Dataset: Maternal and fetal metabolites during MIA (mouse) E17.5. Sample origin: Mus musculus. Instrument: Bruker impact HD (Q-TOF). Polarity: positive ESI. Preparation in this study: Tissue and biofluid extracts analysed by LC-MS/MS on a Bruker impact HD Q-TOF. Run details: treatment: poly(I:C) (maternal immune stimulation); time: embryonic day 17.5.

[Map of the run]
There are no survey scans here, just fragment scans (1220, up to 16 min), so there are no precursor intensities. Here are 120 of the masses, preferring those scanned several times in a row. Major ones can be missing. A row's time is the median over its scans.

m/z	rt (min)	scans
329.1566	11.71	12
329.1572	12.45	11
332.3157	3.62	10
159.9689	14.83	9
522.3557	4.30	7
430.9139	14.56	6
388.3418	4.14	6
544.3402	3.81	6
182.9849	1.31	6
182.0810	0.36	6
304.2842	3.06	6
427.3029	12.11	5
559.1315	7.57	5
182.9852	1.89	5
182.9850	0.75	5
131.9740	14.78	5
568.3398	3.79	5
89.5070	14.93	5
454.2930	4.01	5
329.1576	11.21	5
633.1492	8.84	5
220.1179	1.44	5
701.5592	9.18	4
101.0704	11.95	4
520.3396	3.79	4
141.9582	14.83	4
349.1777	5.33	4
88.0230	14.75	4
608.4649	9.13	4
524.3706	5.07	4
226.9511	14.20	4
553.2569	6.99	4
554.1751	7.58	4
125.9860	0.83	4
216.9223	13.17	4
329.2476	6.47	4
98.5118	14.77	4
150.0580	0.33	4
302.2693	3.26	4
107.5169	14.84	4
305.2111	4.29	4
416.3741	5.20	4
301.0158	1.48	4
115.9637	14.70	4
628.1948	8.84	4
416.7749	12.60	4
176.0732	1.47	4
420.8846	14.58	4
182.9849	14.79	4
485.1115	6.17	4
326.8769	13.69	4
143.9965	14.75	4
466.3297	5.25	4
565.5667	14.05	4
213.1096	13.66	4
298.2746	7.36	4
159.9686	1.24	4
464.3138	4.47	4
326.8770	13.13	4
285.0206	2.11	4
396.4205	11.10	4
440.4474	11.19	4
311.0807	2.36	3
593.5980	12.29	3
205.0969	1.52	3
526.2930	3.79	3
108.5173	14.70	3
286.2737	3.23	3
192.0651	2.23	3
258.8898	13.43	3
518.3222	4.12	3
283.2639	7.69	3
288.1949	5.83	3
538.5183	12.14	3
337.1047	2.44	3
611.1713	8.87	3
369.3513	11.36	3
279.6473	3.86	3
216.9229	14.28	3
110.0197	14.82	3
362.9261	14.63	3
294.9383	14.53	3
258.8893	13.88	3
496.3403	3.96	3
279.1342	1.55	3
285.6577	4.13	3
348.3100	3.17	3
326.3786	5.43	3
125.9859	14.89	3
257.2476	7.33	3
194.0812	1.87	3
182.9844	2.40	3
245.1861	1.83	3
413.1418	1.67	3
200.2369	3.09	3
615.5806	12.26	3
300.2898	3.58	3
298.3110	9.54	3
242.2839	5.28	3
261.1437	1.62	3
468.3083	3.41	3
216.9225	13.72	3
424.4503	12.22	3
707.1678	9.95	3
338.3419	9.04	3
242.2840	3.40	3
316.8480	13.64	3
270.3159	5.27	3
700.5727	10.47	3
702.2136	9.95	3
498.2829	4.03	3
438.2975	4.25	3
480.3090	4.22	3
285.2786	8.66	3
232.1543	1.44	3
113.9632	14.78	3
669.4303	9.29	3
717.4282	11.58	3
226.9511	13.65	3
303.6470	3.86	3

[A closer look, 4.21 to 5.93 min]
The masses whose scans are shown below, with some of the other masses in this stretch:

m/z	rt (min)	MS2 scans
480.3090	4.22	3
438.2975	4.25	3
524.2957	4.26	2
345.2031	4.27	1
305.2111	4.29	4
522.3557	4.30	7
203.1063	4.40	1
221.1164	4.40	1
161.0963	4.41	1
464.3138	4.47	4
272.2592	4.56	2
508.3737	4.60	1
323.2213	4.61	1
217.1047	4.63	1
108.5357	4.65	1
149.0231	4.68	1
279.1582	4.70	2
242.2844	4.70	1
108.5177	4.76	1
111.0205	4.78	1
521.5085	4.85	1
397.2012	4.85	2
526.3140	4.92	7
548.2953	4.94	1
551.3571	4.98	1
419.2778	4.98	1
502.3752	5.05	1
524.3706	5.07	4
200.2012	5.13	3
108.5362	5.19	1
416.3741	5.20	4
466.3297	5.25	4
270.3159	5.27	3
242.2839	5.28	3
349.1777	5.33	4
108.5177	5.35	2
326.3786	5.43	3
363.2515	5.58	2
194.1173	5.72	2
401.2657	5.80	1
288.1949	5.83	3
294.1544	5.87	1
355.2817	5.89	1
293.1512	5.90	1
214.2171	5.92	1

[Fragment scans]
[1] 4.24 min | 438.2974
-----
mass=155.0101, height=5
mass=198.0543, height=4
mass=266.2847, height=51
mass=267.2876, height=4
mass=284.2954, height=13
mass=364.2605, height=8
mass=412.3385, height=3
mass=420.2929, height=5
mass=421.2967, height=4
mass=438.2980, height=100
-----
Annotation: A weak lead: LPE O-16:1, C21H44NO6P, [M+H]+. Estimated probability 0.58.
Fragment ions:
  m/z 155.0101 C3H8O5P+
  m/z 266.2847 C18H36N+
  m/z 284.2954 C18H38NO+
  m/z 364.2605 C18H39NO4P+
  m/z 438.2980 precursor

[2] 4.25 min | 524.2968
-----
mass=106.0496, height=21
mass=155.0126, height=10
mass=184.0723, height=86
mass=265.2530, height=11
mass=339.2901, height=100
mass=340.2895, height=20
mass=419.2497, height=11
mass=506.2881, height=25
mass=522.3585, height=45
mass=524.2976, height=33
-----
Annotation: Likely formula C24H46NO9P ([M+H]+, ion C24H47NO9P+). Estimated probability 0.94. Class: Glycerophospholipids.
Fragment ions:
  m/z 106.0496 C3H8NO3+
  m/z 184.0723 C5H15NO4P+
  m/z 265.2530 C18H33O+
  m/z 339.2901 C21H39O3+
  m/z 506.2881 C24H45NO8P+
  m/z 524.2976 precursor

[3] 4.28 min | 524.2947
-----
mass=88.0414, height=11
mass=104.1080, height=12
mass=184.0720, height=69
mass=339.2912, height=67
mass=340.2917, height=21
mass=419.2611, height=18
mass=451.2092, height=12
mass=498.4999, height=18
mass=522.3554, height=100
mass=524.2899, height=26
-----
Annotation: Tentative composition C24H47NO9P+. A better scan would help confirm this.

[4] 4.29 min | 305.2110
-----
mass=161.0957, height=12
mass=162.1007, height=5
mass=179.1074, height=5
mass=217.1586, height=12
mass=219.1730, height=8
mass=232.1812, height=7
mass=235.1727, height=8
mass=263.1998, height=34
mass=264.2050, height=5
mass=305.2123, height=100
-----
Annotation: Tentative composition C19H29O3+. A better scan would help confirm this. Estimated probability 0.83.
Fragment ions:
  m/z 161.0957 C11H13O+
  m/z 179.1074 C11H15O2+
  m/z 217.1586 C15H21O+
  m/z 219.1730 C15H23O+
  m/z 263.1998 C17H27O2+
  m/z 305.2123 precursor
Structure candidates for C19H28O3 [M+H]+, most likely first:
  11beta,17beta-dihydroxyandrost-4-ene-3-one, CC12CCC(=O)C=C1CCC1C2C(O)CC2(C)C(O)CCC12: 0.08
  6beta-hydroxytestosterone, CC12CCC(=O)C=C1C(O)CC1C2CCC2(C)C(O)CCC12: 0.04
  none of these: 0.88

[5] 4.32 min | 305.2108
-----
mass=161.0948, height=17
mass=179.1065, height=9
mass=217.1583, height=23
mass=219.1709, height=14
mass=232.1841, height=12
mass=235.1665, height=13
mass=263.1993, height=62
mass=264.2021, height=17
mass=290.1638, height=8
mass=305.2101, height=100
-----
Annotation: Tentative composition C19H29O3+. Estimated probability 0.89.
Fragment ions:
  m/z 161.0948 C11H13O+
  m/z 179.1065 C11H15O2+
  m/z 217.1583 C15H21O+
  m/z 263.1993 C17H27O2+
  m/z 305.2101 precursor

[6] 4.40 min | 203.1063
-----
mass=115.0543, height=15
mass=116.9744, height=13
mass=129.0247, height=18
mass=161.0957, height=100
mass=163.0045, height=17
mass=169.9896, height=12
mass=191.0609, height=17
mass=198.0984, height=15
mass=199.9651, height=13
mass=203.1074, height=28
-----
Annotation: Likely formula C13H14O2 ([M+H]+, ion C13H15O2+). Much of the strong signal is not assigned to this ion.

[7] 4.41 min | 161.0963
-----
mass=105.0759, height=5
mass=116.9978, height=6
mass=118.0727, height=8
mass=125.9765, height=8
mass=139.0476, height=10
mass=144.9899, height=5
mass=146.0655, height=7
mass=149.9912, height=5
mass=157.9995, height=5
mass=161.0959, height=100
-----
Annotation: Tentative composition C11H13O+. Possibly formed in the source.

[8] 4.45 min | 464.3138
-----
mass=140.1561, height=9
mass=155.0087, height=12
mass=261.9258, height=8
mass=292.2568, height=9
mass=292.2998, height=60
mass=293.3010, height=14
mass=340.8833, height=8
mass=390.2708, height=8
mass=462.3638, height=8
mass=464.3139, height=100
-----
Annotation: Tentative composition C23H47NO6P+.

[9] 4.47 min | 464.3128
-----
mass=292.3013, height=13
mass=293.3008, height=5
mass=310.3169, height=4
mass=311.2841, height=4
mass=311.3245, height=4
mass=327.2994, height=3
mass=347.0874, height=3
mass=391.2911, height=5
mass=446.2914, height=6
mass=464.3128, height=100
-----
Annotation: Composition C23H47NO6P+; not identified further. A better scan would help confirm this.

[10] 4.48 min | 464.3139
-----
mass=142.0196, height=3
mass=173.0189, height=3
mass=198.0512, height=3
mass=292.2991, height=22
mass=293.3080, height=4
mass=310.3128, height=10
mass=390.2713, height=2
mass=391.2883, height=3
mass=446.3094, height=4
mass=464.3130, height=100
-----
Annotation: A weak lead: LPE O-18:2, C23H46NO6P, [M+H]+. Estimated probability 0.58.
Fragment ions:
  m/z 198.0512 C5H13NO5P+
  m/z 292.2991 C20H38N+
  m/z 310.3128 C20H40NO+
  m/z 464.3130 precursor

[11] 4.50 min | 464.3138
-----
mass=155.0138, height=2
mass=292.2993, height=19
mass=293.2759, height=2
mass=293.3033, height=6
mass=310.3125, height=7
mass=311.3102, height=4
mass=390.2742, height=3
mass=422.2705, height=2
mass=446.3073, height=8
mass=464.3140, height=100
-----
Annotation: Likely the lipid LPE O-18:2 (C23H46NO6P, [M+H]+). Estimated probability 0.74.
Fragment ions:
  m/z 292.2993 C20H38N+
  m/z 310.3125 C20H40NO+
  m/z 390.2742 C20H41NO4P+
  m/z 464.3140 precursor

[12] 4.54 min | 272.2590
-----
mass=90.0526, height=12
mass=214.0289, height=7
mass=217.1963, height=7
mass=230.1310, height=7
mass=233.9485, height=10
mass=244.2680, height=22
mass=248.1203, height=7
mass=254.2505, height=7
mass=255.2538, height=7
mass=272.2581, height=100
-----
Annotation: Tentative composition C16H34NO2+.

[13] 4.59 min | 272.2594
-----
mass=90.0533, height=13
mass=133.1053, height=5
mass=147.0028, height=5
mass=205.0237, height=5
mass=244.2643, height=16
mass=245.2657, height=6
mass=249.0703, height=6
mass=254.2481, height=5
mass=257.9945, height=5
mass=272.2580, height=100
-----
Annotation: Tentative composition C16H34NO2+.

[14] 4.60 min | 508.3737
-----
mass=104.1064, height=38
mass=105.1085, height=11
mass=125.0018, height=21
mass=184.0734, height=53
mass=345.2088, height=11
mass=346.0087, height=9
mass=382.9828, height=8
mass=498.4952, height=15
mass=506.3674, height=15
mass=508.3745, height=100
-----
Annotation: Tentative composition C26H55NO6P+.

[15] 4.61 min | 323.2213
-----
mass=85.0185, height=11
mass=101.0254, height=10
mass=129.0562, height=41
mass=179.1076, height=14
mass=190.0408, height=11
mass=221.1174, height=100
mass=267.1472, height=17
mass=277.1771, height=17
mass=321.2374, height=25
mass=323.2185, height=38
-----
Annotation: Tentative composition C19H31O4+.

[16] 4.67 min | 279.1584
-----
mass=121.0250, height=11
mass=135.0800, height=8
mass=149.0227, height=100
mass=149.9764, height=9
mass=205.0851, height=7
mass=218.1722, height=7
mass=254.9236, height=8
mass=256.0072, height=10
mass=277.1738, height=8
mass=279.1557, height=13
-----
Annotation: [M+H]+ of C16H22O4; a weak lead is Dibutyl phthalate, CCCCOC(=O)c1ccccc1C(=O)OCCCC or something close to it. Estimated probability 0.55. Class: Benzene and substituted derivatives.
Fragment ions:
  m/z 135.0800 C9H11O+
  m/z 149.0227 C8H5O3+
  m/z 205.0851 C12H13O3+
  m/z 279.1557 precursor
Structure candidates for C16H22O4 [M+H]+, most likely first:
  Dibutyl phthalate, CCCCOC(=O)c1ccccc1C(=O)OCCCC: 0.13
  Butyl isobutyl phthalate, CCCCOC(=O)c1ccccc1C(=O)OCC(C)C: 0.04
  Octyl hydrogen phthalate, CCCCCCCCOC(=O)c1ccccc1C(=O)O: 0.04
  Diisobutyl phthalate, CC(C)COC(=O)c1ccccc1C(=O)OCC(C)C: 0.03
  none of these: 0.76

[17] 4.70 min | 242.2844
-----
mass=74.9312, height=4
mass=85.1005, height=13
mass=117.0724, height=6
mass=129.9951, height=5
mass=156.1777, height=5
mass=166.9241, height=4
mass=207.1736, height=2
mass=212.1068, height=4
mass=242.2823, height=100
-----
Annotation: Composition C16H36N+; not identified further.

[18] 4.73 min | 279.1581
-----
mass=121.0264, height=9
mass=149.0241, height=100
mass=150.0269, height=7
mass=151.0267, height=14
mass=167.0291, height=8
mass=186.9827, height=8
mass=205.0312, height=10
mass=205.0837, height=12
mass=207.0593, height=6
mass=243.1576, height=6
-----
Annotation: Likely formula C16H22O4 ([M+H]+, ion C16H23O4+). Estimated probability 0.87. Class: Benzene and substituted derivatives.
Fragment ions:
  m/z 149.0241 C8H5O3+
Structure candidates for C16H22O4 [M+H]+, most likely first:
  Dibutyl phthalate, CCCCOC(=O)c1ccccc1C(=O)OCCCC: 0.09
  Diisobutyl phthalate, CC(C)COC(=O)c1ccccc1C(=O)OCC(C)C: 0.06
  Octyl hydrogen phthalate, CCCCCCCCOC(=O)c1ccccc1C(=O)O: 0.04
  none of these: 0.81

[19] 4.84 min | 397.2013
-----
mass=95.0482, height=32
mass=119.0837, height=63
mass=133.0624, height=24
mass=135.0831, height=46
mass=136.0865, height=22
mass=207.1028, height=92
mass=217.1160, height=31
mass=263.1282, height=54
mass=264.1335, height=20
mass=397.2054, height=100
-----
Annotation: No confident match or formula.

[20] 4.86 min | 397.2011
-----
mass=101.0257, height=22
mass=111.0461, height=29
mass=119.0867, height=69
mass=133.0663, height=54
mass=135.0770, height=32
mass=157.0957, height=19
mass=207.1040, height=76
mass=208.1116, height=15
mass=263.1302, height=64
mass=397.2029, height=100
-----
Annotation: Tentative composition C24H29O5+. Much of the strong signal is not assigned to this ion.

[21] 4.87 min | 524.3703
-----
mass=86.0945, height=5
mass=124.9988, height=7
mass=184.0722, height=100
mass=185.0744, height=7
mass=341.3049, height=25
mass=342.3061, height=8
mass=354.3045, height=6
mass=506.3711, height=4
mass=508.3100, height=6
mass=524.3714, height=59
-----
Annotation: Composition C26H55NO7P+; not identified further. Estimated probability 0.98. Class: Glycerophospholipids. A better scan would help confirm this.
Fragment ions:
  m/z 124.9988 C2H6O4P+
  m/z 184.0722 C5H15NO4P+
  m/z 341.3049 C21H41O3+
  m/z 524.3714 precursor

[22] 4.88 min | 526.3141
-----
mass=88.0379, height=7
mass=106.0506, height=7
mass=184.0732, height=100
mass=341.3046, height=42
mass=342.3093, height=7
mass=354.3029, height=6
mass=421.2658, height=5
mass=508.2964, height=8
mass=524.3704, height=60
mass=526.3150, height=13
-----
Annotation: Likely the lipid LPS 18:0 (C24H48NO9P, [M+H]+). Estimated probability 0.85.
Fragment ions:
  m/z 88.0379 C3H6NO2+
  m/z 106.0506 C3H8NO3+
  m/z 184.0732 C5H15NO4P+
  m/z 341.3046 C21H41O3+
  m/z 354.3029 C21H40NO3+
  m/z 526.3150 precursor

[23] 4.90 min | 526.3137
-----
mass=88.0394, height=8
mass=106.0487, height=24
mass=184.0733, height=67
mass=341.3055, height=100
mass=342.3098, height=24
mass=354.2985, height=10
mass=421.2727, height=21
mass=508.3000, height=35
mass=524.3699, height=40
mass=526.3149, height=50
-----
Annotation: A weak lead: LPS 18:0, C24H48NO9P, [M+H]+. Estimated probability 0.56.
Fragment ions:
  m/z 88.0394 C3H6NO2+
  m/z 106.0487 C3H8NO3+
  m/z 184.0733 C5H15NO4P+
  m/z 341.3055 C21H41O3+
  m/z 354.2985 C21H40NO3+
  m/z 421.2727 C21H42O6P+
  m/z 508.3000 C24H47NO8P+
  m/z 526.3149 precursor

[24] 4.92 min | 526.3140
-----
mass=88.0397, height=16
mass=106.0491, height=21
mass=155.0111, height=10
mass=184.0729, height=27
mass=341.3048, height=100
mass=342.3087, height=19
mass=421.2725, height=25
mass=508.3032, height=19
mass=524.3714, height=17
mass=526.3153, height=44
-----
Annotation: A weak lead: LPS 18:0, C24H48NO9P, [M+H]+. Estimated probability 0.56.
Fragment ions:
  m/z 88.0397 C3H6NO2+
  m/z 106.0491 C3H8NO3+
  m/z 155.0111 C3H8O5P+
  m/z 184.0729 C5H15NO4P+
  m/z 341.3048 C21H41O3+
  m/z 421.2725 C21H42O6P+
  m/z 508.3032 C24H47NO8P+
  m/z 526.3153 precursor

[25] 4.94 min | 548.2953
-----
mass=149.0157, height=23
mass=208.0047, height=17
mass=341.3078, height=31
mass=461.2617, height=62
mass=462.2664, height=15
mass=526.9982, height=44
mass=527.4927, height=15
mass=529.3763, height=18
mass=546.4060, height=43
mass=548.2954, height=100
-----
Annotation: Elutes with scan 22, and together they fit one molecule, C24H48NO9P, as [M+H]+ there and [M+Na]+ here. A weak lead: LPS 18:0, C24H48NO9P, [M+Na]+.

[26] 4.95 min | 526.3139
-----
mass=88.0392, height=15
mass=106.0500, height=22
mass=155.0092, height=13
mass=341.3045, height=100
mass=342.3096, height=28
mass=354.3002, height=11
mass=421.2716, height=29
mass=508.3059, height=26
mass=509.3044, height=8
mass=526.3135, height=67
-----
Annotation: A weak lead: LPS 18:0, C24H48NO9P, [M+H]+. Estimated probability 0.56.
Fragment ions:
  m/z 88.0392 C3H6NO2+
  m/z 106.0500 C3H8NO3+
  m/z 155.0092 C3H8O5P+
  m/z 341.3045 C21H41O3+
  m/z 354.3002 C21H40NO3+
  m/z 421.2716 C21H42O6P+
  m/z 508.3059 C24H47NO8P+
  m/z 526.3135 precursor

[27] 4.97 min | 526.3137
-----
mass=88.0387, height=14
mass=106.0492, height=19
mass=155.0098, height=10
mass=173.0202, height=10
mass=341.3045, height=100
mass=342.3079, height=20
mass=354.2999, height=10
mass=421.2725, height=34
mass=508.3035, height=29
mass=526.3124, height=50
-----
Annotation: A weak lead: LPS 18:0, C24H48NO9P, [M+H]+. Estimated probability 0.56.
Fragment ions:
  m/z 88.0387 C3H6NO2+
  m/z 106.0492 C3H8NO3+
  m/z 155.0098 C3H8O5P+
  m/z 173.0202 C3H10O6P+
  m/z 341.3045 C21H41O3+
  m/z 354.2999 C21H40NO3+
  m/z 421.2725 C21H42O6P+
  m/z 508.3035 C24H47NO8P+
  m/z 526.3124 precursor

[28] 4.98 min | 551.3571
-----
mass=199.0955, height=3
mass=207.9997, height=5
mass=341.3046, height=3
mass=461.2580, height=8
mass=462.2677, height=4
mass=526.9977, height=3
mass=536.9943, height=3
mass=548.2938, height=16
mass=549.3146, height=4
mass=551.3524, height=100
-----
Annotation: Composition C29H52NaO8+; not identified further. Another ion of the same compound would help confirm this.

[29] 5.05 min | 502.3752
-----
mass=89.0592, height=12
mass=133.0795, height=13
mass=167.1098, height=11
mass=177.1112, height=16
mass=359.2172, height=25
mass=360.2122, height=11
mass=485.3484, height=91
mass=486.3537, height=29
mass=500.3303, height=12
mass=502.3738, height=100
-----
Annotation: Likely formula C27H48O7 ([M+NH4]+, ion C27H52NO7+). A better scan would help confirm this. Estimated probability 0.75.
Fragment ions:
  m/z 485.3484 C27H49O7+
  m/z 502.3738 precursor
Structure candidates for C27H48O7 [M+NH4]+, most likely first:
  CCCCCCC(C)(C)c1ccc(OCCOCCOCCOCCOCCOCCO)cc1: 0.36
  none of these: 0.64

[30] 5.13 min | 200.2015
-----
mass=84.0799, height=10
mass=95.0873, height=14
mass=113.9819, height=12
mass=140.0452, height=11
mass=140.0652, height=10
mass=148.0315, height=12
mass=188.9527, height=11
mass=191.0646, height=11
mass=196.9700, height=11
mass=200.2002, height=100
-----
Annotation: Composition C12H26NO+; not identified further. A better scan would help confirm this.

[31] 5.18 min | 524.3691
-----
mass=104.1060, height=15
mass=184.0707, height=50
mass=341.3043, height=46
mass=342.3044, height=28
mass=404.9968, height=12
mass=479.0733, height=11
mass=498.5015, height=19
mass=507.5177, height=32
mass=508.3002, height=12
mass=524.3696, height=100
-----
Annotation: Tentative composition C26H55NO7P+.

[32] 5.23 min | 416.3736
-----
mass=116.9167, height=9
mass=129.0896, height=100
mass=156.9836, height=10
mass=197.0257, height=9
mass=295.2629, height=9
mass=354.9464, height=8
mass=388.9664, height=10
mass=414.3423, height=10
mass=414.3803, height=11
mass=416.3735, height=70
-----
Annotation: Tentative composition C24H50NO4+. Estimated probability 0.70.
Fragment ions:
  m/z 129.0896 C7H13O2+
  m/z 416.3735 precursor
Structure candidates for C24H46O4 [M+NH4]+, most likely first:
  Dilauroyl peroxide, CCCCCCCCCCCC(=O)OOC(=O)CCCCCCCCCCC: 0.10
  none of these: 0.90

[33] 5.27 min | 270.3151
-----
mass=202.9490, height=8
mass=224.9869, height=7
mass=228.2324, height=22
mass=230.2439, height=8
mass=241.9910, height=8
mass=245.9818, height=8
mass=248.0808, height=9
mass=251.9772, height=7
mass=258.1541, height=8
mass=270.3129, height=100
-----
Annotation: Tentative composition C18H40N+.

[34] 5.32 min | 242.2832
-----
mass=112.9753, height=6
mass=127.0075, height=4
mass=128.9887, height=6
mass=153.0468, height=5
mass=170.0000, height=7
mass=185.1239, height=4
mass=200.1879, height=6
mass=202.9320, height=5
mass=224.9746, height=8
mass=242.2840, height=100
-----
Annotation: Tentative composition C16H36N+. A better scan would help confirm this.

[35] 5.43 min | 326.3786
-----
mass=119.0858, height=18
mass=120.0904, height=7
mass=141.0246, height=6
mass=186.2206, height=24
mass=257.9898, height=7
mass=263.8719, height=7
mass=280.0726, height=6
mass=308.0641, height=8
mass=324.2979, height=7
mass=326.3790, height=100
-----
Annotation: [M]+ of C22H48N; a weak lead is Didecyl-dimethylammonium, CCCCCCCCCC[N+](C)(C)CCCCCCCCCC or something close to it.

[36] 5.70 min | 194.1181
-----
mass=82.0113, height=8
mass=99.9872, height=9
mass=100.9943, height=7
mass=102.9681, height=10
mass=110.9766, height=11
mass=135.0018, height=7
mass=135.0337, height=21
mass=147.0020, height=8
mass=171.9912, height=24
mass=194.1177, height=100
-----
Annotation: Tentative composition C11H16NO2+. A better scan would help confirm this.

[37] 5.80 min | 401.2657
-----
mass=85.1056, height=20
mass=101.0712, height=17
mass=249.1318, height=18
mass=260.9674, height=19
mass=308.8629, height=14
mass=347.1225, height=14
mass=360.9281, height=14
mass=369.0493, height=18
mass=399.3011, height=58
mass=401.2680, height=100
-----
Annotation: Composition C23H38NaO4+; not identified further. Another ion of the same compound would help confirm this. Much of the strong signal is not assigned to this ion.

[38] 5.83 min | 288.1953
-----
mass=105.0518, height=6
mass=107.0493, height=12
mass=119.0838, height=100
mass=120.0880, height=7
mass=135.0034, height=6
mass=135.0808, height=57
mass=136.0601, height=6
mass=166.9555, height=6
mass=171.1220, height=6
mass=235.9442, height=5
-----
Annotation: Composition C18H26NO2+; not identified further. A better scan would help confirm this. Much of the strong signal is not assigned to this ion.

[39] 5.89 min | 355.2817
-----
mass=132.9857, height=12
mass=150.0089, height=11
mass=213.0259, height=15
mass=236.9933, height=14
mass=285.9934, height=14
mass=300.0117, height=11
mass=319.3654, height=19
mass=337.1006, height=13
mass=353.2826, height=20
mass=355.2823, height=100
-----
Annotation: Tentative composition C21H39O4+. A better scan would help confirm this. Much of the strong signal is not assigned to this ion.

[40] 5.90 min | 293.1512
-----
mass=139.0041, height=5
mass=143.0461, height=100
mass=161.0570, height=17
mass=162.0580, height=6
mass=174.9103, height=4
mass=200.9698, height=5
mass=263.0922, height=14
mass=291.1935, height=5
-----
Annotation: Ranked ion formulas (unconfirmed): C12H25N2O4S+, score 0.10; C15H21N2O4+, score 0.08.

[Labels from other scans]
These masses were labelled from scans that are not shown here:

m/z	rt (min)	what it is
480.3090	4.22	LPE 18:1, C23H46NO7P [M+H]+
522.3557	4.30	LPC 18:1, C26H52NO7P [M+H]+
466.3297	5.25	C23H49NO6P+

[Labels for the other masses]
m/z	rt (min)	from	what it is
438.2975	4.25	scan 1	tentatively LPE O-16:1, C21H44NO6P [M+H]+
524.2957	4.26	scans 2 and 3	probably C24H46NO9P [M+H]+
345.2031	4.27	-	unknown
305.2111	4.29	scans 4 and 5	tentatively C19H29O3+
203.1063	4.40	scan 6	probably C13H14O2 [M+H]+ (the spectrum may be mixed)
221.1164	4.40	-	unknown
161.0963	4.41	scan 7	tentatively C11H13O+
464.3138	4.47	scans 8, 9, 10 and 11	likely LPE O-18:2, C23H46NO6P [M+H]+
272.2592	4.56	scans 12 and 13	tentatively C16H34NO2+
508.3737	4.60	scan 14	tentatively C26H55NO6P+
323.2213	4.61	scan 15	tentatively C19H31O4+
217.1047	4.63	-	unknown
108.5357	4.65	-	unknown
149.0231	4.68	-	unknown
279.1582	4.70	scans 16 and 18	tentatively Dibutyl phthalate or an isomer, C16H22O4 [M+H]+, usually a lab contaminant
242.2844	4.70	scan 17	probably C16H36N+
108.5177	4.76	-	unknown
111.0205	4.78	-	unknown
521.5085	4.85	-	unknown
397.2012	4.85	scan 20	tentatively C24H29O5+ (the spectrum may be mixed)
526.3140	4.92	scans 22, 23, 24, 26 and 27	likely LPS 18:0, C24H48NO9P [M+H]+
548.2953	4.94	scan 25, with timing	probably [M+Na]+ of the molecule that gives 526.3140 (likely LPS 18:0)
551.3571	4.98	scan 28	probably C29H52NaO8+
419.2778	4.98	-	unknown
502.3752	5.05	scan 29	probably C27H48O7 [M+NH4]+
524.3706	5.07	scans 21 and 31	probably C26H55NO7P+
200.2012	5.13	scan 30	probably C12H26NO+
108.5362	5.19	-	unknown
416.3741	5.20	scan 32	tentatively C24H50NO4+
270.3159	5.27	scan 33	tentatively C18H40N+
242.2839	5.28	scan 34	tentatively C16H36N+
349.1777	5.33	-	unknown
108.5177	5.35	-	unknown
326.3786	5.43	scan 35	tentatively Didecyl-dimethylammonium or an isomer, C22H48N [M]+, usually a lab contaminant
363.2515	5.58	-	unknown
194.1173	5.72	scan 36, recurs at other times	tentatively C11H16NO2+ (perhaps background, or a peak's tail)
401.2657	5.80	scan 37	probably C23H38NaO4+ (the spectrum may be mixed)
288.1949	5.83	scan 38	probably C18H26NO2+ (the spectrum may be mixed)
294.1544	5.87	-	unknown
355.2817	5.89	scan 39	tentatively C21H39O4+ (the spectrum may be mixed)
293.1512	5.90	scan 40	unknown
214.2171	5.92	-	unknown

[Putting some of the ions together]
- At 4.92 min, 2 masses probably come from one molecule, likely LPS 18:0 (C24H48NO9P): 526.3140 [M+H]+ and 548.2953 [M+Na]+.